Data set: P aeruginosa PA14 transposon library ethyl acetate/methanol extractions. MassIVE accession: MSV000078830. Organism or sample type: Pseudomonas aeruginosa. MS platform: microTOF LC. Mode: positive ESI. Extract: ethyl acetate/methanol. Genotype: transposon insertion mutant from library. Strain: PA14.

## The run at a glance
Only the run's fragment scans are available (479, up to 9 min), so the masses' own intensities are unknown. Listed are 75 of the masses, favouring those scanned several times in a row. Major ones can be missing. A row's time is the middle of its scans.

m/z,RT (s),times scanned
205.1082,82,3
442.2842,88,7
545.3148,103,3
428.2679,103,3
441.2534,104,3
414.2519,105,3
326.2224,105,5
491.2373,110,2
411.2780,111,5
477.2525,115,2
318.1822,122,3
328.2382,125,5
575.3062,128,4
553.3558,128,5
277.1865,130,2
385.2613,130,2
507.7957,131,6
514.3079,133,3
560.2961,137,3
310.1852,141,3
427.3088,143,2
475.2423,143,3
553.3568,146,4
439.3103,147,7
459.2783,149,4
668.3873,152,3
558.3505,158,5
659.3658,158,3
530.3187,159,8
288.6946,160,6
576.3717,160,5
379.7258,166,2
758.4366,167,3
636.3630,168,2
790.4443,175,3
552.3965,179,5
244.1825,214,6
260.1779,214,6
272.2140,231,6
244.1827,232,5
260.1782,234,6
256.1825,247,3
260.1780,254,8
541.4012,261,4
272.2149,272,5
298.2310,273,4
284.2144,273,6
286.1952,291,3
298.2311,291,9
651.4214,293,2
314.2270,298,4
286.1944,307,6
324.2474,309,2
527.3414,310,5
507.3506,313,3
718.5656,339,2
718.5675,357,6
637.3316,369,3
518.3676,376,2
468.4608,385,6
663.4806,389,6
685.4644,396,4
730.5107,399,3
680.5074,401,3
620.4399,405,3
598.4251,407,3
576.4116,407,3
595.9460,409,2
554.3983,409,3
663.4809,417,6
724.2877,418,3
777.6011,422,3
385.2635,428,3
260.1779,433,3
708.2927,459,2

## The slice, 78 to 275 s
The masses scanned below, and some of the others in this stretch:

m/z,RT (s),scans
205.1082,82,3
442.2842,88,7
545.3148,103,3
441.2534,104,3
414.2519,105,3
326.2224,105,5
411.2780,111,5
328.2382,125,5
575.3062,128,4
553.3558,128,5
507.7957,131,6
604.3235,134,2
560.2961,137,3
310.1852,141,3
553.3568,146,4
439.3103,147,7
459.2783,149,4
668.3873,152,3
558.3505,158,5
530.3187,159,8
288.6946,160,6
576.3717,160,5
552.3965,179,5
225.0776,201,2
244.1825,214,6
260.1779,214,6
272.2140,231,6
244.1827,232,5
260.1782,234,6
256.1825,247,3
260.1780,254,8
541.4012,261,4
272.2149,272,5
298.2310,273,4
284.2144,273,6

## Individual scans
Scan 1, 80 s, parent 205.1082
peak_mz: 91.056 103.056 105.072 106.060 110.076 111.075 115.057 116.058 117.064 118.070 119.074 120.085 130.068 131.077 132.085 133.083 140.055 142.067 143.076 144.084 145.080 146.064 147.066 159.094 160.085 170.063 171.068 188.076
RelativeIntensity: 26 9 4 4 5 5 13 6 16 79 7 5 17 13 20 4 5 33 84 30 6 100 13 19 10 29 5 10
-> Reads as calcium adduct ion (CaC6H19N3O2+). (p = 0.71)

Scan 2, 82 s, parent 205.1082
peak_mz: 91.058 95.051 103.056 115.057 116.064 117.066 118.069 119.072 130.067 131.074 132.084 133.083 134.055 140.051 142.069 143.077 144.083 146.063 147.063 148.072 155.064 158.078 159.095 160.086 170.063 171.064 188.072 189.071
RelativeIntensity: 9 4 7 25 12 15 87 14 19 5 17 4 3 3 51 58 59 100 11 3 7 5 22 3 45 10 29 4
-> Reads as calcium adduct ion (CaC6H19N3O2+). (p = 0.71)

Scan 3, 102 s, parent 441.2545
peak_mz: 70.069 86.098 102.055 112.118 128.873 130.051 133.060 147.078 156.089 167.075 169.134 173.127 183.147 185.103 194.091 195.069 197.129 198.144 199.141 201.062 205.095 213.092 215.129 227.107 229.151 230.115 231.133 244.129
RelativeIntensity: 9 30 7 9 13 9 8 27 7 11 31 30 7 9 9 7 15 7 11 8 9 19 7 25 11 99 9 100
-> Best ion formula, uncertain: C20H34N5O6+. What was isolated is the M+1 isotope of that ion. (p = 0.60)

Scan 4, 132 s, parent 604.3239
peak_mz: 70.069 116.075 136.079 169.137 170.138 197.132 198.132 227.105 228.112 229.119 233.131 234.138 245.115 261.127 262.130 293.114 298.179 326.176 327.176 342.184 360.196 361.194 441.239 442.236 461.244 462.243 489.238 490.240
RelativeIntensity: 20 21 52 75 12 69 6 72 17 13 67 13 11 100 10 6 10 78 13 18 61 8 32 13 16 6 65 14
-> Best ion formula, uncertain: C29H43N6O8+. What was isolated is the M+1 isotope of that ion. (p = 0.52)

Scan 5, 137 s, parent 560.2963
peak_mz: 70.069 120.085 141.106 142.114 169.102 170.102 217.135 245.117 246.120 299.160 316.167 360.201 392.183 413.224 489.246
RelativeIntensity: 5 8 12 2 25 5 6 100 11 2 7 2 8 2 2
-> Likely formula C24H41N5O10 ([M+H]+, ion C24H42N5O10+). A better scan would help confirm this. (p = 0.77).
Assigned peaks:
- 169.102 C13H13+
- 170.102 C6H12N5O+
- 217.135 C13H17N2O+
- 245.117 C15H17O3+
Candidates for C24H41N5O10 [M+H]+, with the chance of each:
- CCC(C)C(NC(=O)C(CCC(=O)O)NC(=O)C(N)C(C)O)C(=O)N1CCCC1C(=O)NC(C(=O)O)C(C)O (in silico) (9%)
- CC(C)CC(NC(=O)C(CCC(=O)O)NC(=O)C(N)C(C)O)C(=O)N1CCCC1C(=O)NC(C(=O)O)C(C)O (in silico) (5%)
- other (86%)

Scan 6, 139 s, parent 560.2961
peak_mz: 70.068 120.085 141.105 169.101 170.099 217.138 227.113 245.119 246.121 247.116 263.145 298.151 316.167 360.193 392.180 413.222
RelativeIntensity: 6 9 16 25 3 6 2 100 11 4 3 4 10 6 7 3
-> Likely formula C24H41N5O10 ([M+H]+, ion C24H42N5O10+). A better scan would help confirm this. (p = 0.75).
Assigned peaks:
- 169.101 C13H13+
- 245.119 C15H17O3+
- 392.180 C14H26N5O8+
Candidates for C24H41N5O10 [M+H]+, with the chance of each:
- CCC(C)C(NC(=O)C(CCC(=O)O)NC(=O)C(N)C(C)O)C(=O)N1CCCC1C(=O)NC(C(=O)O)C(C)O (in silico) (9%)
- CC(C)CC(NC(=O)C(CCC(=O)O)NC(=O)C(N)C(C)O)C(=O)N1CCCC1C(=O)NC(C(=O)O)C(C)O (in silico) (5%)
- other (86%)

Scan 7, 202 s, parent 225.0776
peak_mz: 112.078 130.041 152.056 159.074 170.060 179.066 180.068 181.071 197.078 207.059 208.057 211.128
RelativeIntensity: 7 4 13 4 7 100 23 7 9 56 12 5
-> Best ion formula, uncertain: C12H9N4O+. Much of the strong signal is not assigned to this ion.

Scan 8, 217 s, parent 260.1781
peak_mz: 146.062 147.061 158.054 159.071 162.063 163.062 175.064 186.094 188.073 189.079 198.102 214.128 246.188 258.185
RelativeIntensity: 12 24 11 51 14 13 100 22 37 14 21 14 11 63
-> Best ion formula, uncertain: C15H22N3O+. The call may need more than this one scan.

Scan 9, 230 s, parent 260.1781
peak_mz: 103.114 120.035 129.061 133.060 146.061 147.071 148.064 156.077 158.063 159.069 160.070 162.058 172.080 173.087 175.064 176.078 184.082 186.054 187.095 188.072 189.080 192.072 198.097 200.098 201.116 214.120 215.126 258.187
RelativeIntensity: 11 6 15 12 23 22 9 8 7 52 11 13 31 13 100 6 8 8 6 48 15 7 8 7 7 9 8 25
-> Best ion formula, uncertain: C15H22N3O+. The call may need more than this one scan.

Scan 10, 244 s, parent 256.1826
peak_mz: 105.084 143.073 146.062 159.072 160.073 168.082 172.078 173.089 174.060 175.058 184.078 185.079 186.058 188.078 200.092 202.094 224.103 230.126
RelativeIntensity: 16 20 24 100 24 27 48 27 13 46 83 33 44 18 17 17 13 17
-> Reads as calcium adduct ion (CaC12H28N2O+). A better scan would help confirm this. (p = 0.71)

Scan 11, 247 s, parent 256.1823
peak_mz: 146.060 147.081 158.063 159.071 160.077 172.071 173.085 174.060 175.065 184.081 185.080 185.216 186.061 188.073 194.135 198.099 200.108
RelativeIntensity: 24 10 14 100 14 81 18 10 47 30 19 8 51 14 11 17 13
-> Reads as calcium adduct ion (CaC12H28N2O+). A better scan would help confirm this. (p = 0.69)

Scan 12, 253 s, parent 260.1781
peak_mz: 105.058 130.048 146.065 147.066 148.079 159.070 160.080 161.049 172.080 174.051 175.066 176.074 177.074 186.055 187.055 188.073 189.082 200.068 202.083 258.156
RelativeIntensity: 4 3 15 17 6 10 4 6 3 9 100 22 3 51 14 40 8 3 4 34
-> Reads as calcium adduct ion (CaC11H28N2O2+). (p = 0.64)

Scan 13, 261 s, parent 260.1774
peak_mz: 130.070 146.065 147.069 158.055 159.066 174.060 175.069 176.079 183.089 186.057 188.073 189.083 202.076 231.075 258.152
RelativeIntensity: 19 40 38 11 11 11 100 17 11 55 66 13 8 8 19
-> Reads as calcium adduct ion (CaC11H28N2O2+). (p = 0.64)

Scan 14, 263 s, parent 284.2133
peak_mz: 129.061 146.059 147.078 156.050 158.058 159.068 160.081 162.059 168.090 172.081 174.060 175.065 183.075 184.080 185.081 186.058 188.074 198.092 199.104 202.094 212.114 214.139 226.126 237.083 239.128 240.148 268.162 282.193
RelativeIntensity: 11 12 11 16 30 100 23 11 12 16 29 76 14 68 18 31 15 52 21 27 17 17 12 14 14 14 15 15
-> Reads as calcium adduct ion (CaC14H32N2O+). (p = 0.83)

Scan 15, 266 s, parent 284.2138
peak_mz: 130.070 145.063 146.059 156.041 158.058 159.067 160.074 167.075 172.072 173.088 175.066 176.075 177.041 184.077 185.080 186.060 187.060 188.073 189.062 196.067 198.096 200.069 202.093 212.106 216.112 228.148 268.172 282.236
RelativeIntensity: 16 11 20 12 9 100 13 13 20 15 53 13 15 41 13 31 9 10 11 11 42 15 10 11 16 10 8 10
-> Reads as calcium adduct ion (CaC14H32N2O+). (p = 0.83)

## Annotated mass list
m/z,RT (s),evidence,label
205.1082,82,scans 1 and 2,probably a calcium adduct ion
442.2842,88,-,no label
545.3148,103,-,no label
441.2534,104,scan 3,perhaps an isotope peak of C20H34N5O6+
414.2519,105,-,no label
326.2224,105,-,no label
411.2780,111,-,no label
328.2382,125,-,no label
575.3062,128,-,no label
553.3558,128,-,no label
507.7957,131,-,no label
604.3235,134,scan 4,perhaps an isotope peak of C29H43N6O8+
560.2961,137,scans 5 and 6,probably C24H41N5O10 [M+H]+
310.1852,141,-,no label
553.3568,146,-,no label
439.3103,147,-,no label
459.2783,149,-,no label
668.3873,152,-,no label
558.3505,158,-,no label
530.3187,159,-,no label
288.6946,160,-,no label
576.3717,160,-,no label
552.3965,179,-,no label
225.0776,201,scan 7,tentatively C12H9N4O+ (the spectrum may be mixed)
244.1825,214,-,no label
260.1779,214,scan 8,tentatively C15H22N3O+
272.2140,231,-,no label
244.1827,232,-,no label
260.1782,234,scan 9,tentatively C15H22N3O+
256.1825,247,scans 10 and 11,probably a calcium adduct ion
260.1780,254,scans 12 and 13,probably a calcium adduct ion
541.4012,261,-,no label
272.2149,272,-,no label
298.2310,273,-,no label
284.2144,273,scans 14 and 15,probably a calcium adduct ion